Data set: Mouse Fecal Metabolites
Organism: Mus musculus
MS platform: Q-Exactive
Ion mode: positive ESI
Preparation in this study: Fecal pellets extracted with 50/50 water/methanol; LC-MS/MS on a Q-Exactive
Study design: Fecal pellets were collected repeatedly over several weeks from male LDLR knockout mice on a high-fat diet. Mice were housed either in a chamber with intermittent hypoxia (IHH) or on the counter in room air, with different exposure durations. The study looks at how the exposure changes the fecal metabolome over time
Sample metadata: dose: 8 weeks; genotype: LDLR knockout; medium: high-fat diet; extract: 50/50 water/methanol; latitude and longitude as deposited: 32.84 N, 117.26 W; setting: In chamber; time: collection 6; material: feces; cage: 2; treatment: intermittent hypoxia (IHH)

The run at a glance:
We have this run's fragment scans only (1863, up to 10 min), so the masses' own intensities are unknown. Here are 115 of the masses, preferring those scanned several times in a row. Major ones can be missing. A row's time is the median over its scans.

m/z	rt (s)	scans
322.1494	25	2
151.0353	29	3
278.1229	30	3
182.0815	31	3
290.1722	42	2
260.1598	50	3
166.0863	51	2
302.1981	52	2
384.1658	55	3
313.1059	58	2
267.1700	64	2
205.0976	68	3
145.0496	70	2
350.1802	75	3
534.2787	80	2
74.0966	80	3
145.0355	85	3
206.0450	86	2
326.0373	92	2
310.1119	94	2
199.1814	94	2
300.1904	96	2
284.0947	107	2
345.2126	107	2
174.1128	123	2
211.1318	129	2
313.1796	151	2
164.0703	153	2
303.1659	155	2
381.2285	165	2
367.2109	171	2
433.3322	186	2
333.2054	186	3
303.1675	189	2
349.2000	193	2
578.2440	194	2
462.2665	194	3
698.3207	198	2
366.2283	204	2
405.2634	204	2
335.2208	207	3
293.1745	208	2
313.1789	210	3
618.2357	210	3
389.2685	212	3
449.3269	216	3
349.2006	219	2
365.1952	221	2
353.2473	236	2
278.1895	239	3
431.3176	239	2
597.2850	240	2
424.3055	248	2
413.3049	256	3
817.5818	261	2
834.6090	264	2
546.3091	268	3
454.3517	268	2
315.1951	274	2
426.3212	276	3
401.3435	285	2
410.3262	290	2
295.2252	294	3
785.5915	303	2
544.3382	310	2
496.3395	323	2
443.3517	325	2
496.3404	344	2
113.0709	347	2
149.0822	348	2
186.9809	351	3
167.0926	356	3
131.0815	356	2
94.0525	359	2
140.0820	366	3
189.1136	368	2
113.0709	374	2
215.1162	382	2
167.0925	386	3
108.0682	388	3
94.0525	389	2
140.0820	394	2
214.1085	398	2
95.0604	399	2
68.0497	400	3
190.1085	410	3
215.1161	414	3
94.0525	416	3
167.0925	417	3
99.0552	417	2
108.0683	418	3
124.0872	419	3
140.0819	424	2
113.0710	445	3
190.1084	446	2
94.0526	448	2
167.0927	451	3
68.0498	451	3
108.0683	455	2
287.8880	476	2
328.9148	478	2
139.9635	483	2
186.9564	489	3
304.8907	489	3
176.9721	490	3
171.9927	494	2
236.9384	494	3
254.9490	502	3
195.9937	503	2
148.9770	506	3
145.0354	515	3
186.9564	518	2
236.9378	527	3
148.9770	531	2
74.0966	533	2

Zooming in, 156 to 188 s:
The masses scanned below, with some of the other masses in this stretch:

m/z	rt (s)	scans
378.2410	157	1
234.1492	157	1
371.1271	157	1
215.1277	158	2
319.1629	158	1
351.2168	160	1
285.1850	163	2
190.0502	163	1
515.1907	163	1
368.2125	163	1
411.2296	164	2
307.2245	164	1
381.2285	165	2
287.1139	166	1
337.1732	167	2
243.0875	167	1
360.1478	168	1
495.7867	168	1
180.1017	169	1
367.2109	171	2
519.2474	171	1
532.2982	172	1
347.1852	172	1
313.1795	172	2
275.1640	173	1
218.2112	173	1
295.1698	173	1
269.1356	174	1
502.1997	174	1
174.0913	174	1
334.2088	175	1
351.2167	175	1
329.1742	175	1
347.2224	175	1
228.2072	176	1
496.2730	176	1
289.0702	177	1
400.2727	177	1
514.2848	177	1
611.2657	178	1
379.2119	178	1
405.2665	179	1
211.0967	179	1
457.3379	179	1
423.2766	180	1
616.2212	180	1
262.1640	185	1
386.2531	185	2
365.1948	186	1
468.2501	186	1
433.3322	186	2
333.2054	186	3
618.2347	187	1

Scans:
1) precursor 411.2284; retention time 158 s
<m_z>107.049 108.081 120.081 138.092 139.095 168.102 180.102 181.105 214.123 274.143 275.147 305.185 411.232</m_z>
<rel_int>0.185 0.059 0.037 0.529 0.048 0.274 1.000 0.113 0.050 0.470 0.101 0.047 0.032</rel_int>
Likely formula C24H30N2O4 ([M+H]+, ion C24H31N2O4+). (p = 0.88).
Peaks:
- 107.049 = C7H7O+
- 108.081 = C7H10N+
- 138.092 = C8H12NO+
- 168.102 = C9H14NO2+
- 180.102 = C10H14NO2+
- 214.123 = C14H16NO+
- 274.143 = C16H20NO3+
- 305.185 = C17H25N2O3+
- 411.232 = precursor

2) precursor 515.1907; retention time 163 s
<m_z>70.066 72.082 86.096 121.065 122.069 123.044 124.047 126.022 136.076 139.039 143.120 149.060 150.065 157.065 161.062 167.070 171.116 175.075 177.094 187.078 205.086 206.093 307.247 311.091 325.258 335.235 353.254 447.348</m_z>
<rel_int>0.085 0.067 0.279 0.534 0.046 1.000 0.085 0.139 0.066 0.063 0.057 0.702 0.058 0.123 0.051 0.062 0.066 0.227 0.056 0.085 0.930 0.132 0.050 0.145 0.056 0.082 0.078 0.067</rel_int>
Low-mass fragments fit 86.096 C5H12N+, 72.082 C4H10N+, 70.066 C4H8N+.

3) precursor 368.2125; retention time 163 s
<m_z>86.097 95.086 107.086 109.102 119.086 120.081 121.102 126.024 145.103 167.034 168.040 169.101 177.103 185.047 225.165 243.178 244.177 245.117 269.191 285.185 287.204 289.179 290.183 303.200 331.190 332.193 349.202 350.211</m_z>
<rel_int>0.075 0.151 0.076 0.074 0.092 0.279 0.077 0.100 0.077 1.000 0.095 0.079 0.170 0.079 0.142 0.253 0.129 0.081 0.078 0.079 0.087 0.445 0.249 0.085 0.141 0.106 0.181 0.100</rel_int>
Losses from the precursor: 2 H2O to 332.193. Low-mass fragments fit 169.101 C13H13+, 121.102 C9H13+, 120.081 C8H10N+, 119.086 C9H11+, 107.086 C8H11+, 95.086 C7H11+, 86.097 C5H12N+.

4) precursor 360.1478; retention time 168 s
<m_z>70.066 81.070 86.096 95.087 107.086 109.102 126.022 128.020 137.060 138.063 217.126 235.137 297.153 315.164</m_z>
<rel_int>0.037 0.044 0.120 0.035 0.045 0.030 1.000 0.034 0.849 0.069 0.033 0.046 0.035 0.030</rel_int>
Likely formula C16H25NO6S ([M+H]+, ion C16H26NO6S+). (p = 0.94).
Structure candidates for C16H25NO6S [M+H]+, most likely first:
- COc1cc(CCCCCCC(=O)NCCS(=O)(=O)O)ccc1O (in silico) 0.19
- other 0.81
Peaks:
- 81.070 = C6H9+
- 86.096 = C5H12N+
- 107.086 = C8H11+
- 126.022 = C2H8NO3S+
- 137.060 = C8H9O2+
- 235.137 = C11H23O3S+

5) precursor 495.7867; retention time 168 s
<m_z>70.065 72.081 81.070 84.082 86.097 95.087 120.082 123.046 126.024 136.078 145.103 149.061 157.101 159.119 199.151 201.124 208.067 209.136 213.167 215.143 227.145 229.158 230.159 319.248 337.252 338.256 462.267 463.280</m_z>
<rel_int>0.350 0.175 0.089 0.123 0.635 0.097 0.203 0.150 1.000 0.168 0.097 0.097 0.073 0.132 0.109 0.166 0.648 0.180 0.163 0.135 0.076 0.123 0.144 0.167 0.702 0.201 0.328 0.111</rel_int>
Low-mass fragments fit 157.101 C12H13+, 95.087 C7H11+, 86.097 C5H12N+, 84.082 C5H10N+, 81.070 C6H9+, 72.081 C4H10N+, 70.065 C4H8N+.

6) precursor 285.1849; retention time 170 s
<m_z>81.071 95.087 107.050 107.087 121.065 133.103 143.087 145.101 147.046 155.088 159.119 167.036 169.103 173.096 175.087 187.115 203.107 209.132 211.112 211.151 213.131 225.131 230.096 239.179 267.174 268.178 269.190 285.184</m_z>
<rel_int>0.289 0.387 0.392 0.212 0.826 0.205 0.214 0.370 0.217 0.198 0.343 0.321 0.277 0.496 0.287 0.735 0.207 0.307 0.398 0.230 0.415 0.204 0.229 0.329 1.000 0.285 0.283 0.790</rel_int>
The ion is C19H25O2+.

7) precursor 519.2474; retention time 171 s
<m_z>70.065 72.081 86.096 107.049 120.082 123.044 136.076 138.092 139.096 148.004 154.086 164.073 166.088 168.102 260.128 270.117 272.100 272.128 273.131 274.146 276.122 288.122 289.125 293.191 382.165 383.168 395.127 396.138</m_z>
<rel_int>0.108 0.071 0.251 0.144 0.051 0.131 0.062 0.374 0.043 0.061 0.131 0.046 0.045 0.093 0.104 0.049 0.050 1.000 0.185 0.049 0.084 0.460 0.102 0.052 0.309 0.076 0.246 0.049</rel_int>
Best ion formula, uncertain: C30H35N2O6+. (p = 0.54).
Peaks:
- 70.065 = C4H8N+
- 72.081 = C4H10N+
- 86.096 = C5H12N+
- 107.049 = C7H7O+
- 123.044 = C7H7O2+
- 136.076 = C8H10NO+
- 138.092 = C8H12NO+
- 154.086 = C8H12NO2+
- 168.102 = C9H14NO2+
- 260.128 = C15H18NO3+
- 272.128 = C16H18NO3+
- 276.122 = C15H18NO4+
- 288.122 = C16H18NO4+
- 293.191 = C21H25O+
- 382.165 = C22H24NO5+

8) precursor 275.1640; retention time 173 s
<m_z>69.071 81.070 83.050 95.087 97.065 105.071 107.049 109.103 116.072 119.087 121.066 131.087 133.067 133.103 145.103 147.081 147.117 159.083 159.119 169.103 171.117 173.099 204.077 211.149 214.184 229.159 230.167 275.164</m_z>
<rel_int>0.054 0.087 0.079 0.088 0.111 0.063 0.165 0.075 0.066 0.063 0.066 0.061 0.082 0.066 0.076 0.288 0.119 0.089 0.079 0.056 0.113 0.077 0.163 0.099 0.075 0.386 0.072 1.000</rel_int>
Tentatively Podocarpic acid, CC1(C(=O)O)CCCC2(C)c3cc(O)ccc3CCC12 (C17H22O3, [M+H]+). (p = 0.53).
Structure candidates for C17H22O3 [M+H]+, most likely first:
- Podocarpic acid, CC1(C(=O)O)CCCC2(C)c3cc(O)ccc3CCC12 0.53
- 13-Hydroxy-8,11,13-podocarpatrien-18-oic acid, CC1(C(=O)O)CCCC2(C)c3ccc(O)cc3CCC12 0.16
- other 0.31
Peaks:
- 69.071 = C5H9+
- 81.070 = C6H9+
- 83.050 = C5H7O+
- 95.087 = C7H11+
- 97.065 = C6H9O+
- 107.049 = C7H7O+
- 147.081 = C10H11O+
- 147.117 = C11H15+
- 171.117 = C13H15+
- 204.077 = C12H12O3+•
- 211.149 = C16H19+ (loss of CH2O2 + H2O)
- 229.159 = C16H21O+ (loss of CH2O2)
- 230.167 = C16H22O+•
- 275.164 = precursor

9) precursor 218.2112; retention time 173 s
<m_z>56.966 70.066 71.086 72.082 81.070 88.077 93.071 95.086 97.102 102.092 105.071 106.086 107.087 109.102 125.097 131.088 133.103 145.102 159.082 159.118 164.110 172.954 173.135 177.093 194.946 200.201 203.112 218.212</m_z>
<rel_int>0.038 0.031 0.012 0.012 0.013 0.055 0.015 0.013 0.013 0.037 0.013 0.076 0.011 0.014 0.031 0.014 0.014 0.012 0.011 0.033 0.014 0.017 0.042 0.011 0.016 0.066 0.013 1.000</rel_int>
Likely formula C12H27NO2 ([M+H]+, ion C12H28NO2+). (p = 0.79).
Structure candidates, most likely first:
- 2-[2-hydroxyethyl(octyl)amino]ethanol, CCCCCCCCN(CCO)CCO as [M+H]+ 0.39
- Dodecanoic acid, CCCCCCCCCCCC(=O)O as [M+NH4]+ 0.15
- other 0.46
Peaks:
- 70.066 = C4H8N+
- 71.086 = C5H11+
- 72.082 = C4H10N+
- 81.070 = C6H9+
- 88.077 = C4H10NO+
- 93.071 = C7H9+
- 95.086 = C7H11+
- 97.102 = C7H13+
- 102.092 = C5H12NO+
- 106.086 = C4H12NO2+
- 107.087 = C8H11+
- 109.102 = C8H13+
- 200.201 = C12H26NO+ (loss of H2O)
- 218.212 = precursor

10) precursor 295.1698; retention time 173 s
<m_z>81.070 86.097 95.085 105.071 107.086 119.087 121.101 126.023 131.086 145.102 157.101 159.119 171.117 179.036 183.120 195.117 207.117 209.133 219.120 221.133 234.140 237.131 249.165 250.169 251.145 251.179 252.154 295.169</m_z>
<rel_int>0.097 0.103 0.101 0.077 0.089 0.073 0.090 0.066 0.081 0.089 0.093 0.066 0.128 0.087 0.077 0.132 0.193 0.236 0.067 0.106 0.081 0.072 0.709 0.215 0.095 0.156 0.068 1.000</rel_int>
Losses from the precursor: CO2 to 251.179, CH2O2 to 249.165. Low-mass fragments fit 171.117 C13H15+, 157.101 C12H13+, 145.102 C11H13+, 131.086 C10H11+, 121.101 C9H13+, 107.086 C8H11+, 105.071 C8H9+, 95.085 C7H11+, 86.097 C5H12N+, 81.070 C6H9+.

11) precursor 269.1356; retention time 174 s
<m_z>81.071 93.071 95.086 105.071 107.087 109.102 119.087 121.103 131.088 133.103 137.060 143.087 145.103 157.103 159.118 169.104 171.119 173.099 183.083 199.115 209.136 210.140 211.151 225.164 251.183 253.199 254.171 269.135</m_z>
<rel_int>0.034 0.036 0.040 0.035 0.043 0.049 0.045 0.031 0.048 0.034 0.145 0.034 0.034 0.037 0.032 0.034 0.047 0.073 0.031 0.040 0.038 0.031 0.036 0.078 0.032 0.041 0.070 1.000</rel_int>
The ion is C12H22NaO5+. This scan alone may not settle the call.

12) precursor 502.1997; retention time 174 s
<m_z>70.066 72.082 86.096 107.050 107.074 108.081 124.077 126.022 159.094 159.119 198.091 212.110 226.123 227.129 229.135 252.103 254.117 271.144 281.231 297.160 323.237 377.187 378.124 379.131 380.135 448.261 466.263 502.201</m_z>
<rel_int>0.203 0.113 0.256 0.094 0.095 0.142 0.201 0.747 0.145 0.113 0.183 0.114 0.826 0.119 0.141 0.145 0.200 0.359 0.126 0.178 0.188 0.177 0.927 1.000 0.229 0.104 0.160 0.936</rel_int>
Low-mass fragments fit 108.081 C7H10N+, 107.050 C7H7O+, 86.096 C5H12N+, 72.082 C4H10N+, 70.066 C4H8N+. Ranked ion formulas (unconfirmed): C25H32N3O6S+ 0.09.

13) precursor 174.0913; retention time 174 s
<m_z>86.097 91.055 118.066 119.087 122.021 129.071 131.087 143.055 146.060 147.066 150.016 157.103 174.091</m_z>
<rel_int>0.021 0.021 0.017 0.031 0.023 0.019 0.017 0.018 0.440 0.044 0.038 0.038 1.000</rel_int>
The ion is C11H12NO+. This scan alone may not settle the call. (p = 0.98).
Peaks:
- 91.055 = C7H7+ (loss of C4H5NO)
- 146.060 = C9H8NO+ (loss of C2H4)
- 174.091 = precursor

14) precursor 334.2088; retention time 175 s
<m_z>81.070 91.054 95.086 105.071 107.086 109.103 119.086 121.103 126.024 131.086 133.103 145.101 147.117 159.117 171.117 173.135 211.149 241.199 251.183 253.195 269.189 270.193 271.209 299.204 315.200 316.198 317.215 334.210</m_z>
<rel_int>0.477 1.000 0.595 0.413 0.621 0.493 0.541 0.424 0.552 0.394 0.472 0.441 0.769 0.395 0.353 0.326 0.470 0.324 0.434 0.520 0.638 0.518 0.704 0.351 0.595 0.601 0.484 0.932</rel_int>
Losses from the precursor: H2O to 316.198, CH2O2 + H2O to 270.193. Low-mass fragments fit 147.117 C11H15+, 131.086 C10H11+, 119.086 C9H11+, 107.086 C8H11+, 95.086 C7H11+, 91.054 C7H7+, 81.070 C6H9+.

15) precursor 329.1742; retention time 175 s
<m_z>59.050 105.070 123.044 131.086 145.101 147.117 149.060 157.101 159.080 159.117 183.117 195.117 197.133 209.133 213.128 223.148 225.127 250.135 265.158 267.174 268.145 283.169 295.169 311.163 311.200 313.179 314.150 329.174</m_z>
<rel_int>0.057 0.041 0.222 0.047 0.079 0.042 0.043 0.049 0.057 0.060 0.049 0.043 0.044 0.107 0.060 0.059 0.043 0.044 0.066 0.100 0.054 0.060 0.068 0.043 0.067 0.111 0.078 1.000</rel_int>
Best ion formula, uncertain: C20H25O4+. This scan alone may not settle the call. (p = 0.69).
Peaks:
- 59.050 = C3H7O+
- 105.070 = C8H9+
- 123.044 = C7H7O2+
- 131.086 = C10H11+
- 145.101 = C11H13+
- 147.117 = C11H15+
- 149.060 = C9H9O2+
- 157.101 = C12H13+
- 159.080 = C11H11O+
- 159.117 = C12H15+
- 183.117 = C14H15+
- 195.117 = C15H15+
- 197.133 = C15H17+
- 209.133 = C16H17+
- 213.128 = C15H17O+
- 223.148 = C17H19+
- 225.127 = C16H17O+
- 250.135 = C18H18O+•
- 265.158 = C19H21O+ (loss of CH2O2 + H2O)
- 267.174 = C19H23O+ (loss of CH2O3)
- 268.145 = C18H20O2+•
- 283.169 = C19H23O2+ (loss of CH2O2)
- 311.163 = C20H23O3+ (loss of H2O)
- 314.150 = C19H22O4+•
- 329.174 = precursor

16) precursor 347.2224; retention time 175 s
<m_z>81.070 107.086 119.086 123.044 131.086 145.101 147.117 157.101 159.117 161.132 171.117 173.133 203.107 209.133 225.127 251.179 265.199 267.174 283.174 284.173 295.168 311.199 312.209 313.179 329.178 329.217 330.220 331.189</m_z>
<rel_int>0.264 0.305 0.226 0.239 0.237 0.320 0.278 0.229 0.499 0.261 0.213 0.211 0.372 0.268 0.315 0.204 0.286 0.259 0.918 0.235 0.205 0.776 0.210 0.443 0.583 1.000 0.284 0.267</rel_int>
Likely formula C21H30O4 ([M+H]+, ion C21H31O4+). (p = 0.82).
Peaks:
- 81.070 = C6H9+
- 107.086 = C8H11+
- 119.086 = C9H11+
- 123.044 = C7H7O2+
- 131.086 = C10H11+
- 145.101 = C11H13+
- 147.117 = C11H15+
- 157.101 = C12H13+
- 159.117 = C12H15+
- 161.132 = C12H17+
- 171.117 = C13H15+
- 173.133 = C13H17+
- 203.107 = C13H15O2+
- 251.179 = C19H23+
- 267.174 = C19H23O+
- 295.168 = C20H23O2+
- 311.199 = C21H27O2+ (loss of 2 H2O)
- 312.209 = C21H28O2+•
- 313.179 = C20H25O3+
- 331.189 = C20H27O4+ (loss of CH4)

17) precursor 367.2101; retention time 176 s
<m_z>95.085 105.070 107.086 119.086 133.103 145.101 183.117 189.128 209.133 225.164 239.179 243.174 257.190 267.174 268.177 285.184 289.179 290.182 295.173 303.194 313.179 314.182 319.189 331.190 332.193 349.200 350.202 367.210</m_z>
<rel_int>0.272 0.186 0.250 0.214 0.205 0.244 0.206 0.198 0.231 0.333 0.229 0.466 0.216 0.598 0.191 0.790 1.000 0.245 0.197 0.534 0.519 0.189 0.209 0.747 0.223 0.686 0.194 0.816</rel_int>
Losses from the precursor: H2O to 349.200, 2 H2O to 331.190, 3 H2O to 313.179, CH2O2 + H2O to 303.194. Low-mass fragments fit 145.101 C11H13+, 119.086 C9H11+, 107.086 C8H11+, 105.070 C8H9+, 95.085 C7H11+.

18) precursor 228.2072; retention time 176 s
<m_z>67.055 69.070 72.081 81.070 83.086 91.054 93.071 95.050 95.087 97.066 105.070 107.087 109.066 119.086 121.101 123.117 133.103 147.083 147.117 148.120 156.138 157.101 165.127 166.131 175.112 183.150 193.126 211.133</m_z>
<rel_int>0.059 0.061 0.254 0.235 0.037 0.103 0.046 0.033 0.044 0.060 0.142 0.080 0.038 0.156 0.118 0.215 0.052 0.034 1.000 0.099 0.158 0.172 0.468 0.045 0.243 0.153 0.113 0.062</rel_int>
Best ion formula, uncertain: C12H26N3O+. This spectrum alone may not be enough to confirm it.

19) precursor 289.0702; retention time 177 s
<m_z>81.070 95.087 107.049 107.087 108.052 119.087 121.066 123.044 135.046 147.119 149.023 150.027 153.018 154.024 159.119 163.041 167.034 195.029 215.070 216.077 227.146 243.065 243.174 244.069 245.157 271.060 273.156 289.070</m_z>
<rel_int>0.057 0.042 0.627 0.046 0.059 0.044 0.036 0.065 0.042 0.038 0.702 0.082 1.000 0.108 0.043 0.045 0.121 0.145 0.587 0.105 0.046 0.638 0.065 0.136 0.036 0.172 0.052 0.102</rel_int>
Dihydrokaempferol, C15H12O6, [M+H]+, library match (level 2). SMILES O=C1c2c(O)cc(O)cc2OC(c2ccc(O)cc2)C1O No standard was run, so an isomer is possible.
Peaks:
- 107.049 = C7H7O+
- 123.044 = C7H7O2+
- 149.023 = C8H5O3+
- 153.018 = C7H5O4+
- 167.034 = C8H7O4+
- 195.029 = C9H7O5+ (*C1Oc2cc(O)cc(O)c2C(=O)C1O)
- 215.070 = C13H11O3+ (loss of C2H2O3)
- 216.077 = C13H12O3+•
- 243.065 = C14H11O4+ (loss of CH2O2)
- 271.060 = C15H11O5+ (loss of H2O)
- 289.070 = precursor

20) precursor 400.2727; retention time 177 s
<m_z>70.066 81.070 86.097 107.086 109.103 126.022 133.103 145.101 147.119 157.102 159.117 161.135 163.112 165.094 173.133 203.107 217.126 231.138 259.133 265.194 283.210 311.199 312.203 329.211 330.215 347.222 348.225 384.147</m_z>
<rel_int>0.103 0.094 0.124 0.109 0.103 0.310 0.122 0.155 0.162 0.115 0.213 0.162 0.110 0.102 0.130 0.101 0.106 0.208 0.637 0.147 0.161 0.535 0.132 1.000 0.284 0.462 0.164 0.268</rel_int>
Low-mass fragments fit 173.133 C13H17+, 159.117 C12H15+, 157.102 C12H13+, 145.101 C11H13+, 107.086 C8H11+, 86.097 C5H12N+, 81.070 C6H9+, 70.066 C4H8N+.

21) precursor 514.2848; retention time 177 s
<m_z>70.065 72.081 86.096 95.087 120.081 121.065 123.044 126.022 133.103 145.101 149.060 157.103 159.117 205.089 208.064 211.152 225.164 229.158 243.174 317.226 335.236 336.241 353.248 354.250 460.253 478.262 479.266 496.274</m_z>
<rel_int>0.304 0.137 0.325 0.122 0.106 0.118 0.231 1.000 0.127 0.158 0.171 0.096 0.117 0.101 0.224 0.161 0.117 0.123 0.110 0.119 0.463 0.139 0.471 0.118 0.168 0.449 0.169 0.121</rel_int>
Likely CC(CCC(=O)NCCS(=O)(=O)O)C1CCC2C3C(O)CC4CC(=O)CCC4(C)C3CC(O)C12C or a close isomer (C26H43NO7S, [M+H]+). (p = 0.70). Likely class: Steroids and steroid derivatives.
Peaks:
- 70.065 = C4H8N+
- 72.081 = C4H10N+
- 86.096 = C5H12N+
- 95.087 = C7H11+
- 120.081 = C8H10N+
- 121.065 = C8H9O+
- 123.044 = C7H7O2+
- 126.022 = C2H8NO3S+
- 145.101 = C11H13+
- 149.060 = C9H9O2+
- 159.117 = C12H15+
- 205.089 = C9H17O3S+
- 208.064 = C7H14NO4S+
- 211.152 = C13H23S+
- 225.164 = C17H21+
- 229.158 = C16H21O+
- 243.174 = C17H23O+
- 317.226 = C24H29+
- 335.236 = C24H31O+
- 353.248 = C24H33O2+
- 460.253 = C26H38NO4S+ (loss of 3 H2O)
- 478.262 = C26H40NO5S+ (loss of 2 H2O)
- 496.274 = C26H42NO6S+ (loss of H2O)

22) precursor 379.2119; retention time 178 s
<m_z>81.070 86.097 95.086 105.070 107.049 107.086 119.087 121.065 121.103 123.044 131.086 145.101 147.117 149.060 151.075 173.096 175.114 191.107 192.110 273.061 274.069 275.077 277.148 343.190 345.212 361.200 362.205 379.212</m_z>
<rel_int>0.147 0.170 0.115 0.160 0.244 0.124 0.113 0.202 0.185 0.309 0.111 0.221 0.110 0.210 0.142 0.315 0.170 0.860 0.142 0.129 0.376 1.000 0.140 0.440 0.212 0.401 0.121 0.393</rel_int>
Losses from the precursor: H2O to 361.200, 2 H2O to 343.190. Low-mass fragments fit 147.117 C11H15+, 145.101 C11H13+, 131.086 C10H11+, 107.086 C8H11+, 105.070 C8H9+, 95.086 C7H11+, 86.097 C5H12N+, 81.070 C6H9+.

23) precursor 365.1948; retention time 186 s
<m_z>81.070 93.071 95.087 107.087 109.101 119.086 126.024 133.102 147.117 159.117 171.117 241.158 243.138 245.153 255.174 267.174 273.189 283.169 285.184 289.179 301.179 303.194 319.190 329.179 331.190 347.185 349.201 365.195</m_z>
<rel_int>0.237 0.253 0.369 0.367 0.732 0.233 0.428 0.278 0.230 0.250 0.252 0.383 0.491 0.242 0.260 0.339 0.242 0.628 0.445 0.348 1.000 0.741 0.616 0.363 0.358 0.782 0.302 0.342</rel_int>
The ion is C20H29O6+. (p = 0.99).
Peaks:
- 81.070 = C6H9+
- 93.071 = C7H9+
- 95.087 = C7H11+
- 109.101 = C8H13+
- 119.086 = C9H11+
- 133.102 = C10H13+
- 147.117 = C11H15+
- 159.117 = C12H15+
- 171.117 = C13H15+
- 241.158 = C17H21O+
- 243.138 = C16H19O2+
- 245.153 = C16H21O2+
- 255.174 = C18H23O+
- 267.174 = C19H23O+
- 283.169 = C19H23O2+
- 285.184 = C19H25O2+ (loss of CH4O4)
- 289.179 = C18H25O3+ (loss of C2H4O3)
- 301.179 = C19H25O3+ (loss of CH2O2 + H2O)
- 303.194 = C19H27O3+ (loss of CH2O3)
- 319.190 = C19H27O4+ (loss of CH2O2)
- 347.185 = C20H27O5+ (loss of H2O)
- 365.195 = precursor

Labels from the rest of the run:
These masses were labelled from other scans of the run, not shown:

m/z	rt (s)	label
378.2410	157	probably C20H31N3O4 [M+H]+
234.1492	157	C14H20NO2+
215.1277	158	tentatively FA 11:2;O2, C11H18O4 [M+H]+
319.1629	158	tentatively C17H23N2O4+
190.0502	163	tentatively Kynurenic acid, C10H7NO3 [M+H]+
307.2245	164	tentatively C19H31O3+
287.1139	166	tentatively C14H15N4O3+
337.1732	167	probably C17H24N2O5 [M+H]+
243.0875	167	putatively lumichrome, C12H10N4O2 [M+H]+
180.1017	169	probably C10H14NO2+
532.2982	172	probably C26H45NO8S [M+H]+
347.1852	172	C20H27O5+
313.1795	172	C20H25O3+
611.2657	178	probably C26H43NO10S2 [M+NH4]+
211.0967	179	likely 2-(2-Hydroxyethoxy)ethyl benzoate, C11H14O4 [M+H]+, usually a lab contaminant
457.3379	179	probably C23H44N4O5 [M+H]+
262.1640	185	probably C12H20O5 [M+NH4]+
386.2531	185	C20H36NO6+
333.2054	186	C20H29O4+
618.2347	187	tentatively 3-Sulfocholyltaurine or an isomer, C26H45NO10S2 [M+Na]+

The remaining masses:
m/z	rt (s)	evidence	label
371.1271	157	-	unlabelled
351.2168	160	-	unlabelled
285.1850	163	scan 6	probably C19H25O2+
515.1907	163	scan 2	unlabelled
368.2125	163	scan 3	unlabelled
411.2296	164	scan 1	probably C24H30N2O4 [M+H]+
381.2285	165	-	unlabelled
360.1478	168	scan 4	probably C16H25NO6S [M+H]+
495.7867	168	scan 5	unlabelled
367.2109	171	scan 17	unlabelled
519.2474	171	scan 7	tentatively C30H35N2O6+
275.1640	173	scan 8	tentatively Podocarpic acid, C17H22O3 [M+H]+
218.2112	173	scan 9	probably C12H27NO2 [M+H]+
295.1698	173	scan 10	unlabelled
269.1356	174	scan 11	probably C12H22NaO5+
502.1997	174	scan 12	unlabelled
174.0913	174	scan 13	probably C11H12NO+
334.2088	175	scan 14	unlabelled
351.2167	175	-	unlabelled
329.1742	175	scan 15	tentatively C20H25O4+
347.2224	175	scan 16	probably C21H30O4 [M+H]+
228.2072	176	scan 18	tentatively C12H26N3O+
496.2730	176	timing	probably [M+H-H2O]+ of the molecule that gives 514.2848 (C26H43NO7S)
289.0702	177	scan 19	putatively Dihydrokaempferol, C15H12O6 [M+H]+
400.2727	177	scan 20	unlabelled
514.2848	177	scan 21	likely CC(CCC(=O)NCCS(=O)(=O)O)C1CCC2C3C(O)CC4CC(=O)CCC4(C)C3CC(O)C12C or an isomer, C26H43NO7S [M+H]+
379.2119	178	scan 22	unlabelled
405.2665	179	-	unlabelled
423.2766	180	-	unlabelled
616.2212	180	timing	probably [M+Na]+ of the molecule that gives 611.2657 (C26H43NO10S2)
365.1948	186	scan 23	C20H29O6+
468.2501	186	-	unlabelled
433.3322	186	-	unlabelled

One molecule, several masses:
- At 177 s, 2 masses probably come from one molecule, likely CC(CCC(=O)NCCS(=O)(=O)O)C1CCC2C3C(O)CC4CC(=O)CCC4(C)C3CC(O)C12C or an isomer (C26H43NO7S): 514.2848 [M+H]+ and 496.2730 [M+H-H2O]+.
- At 178 s, 2 masses probably come from one molecule, C26H43NO10S2: 611.2657 [M+NH4]+ and 616.2212 [M+Na]+.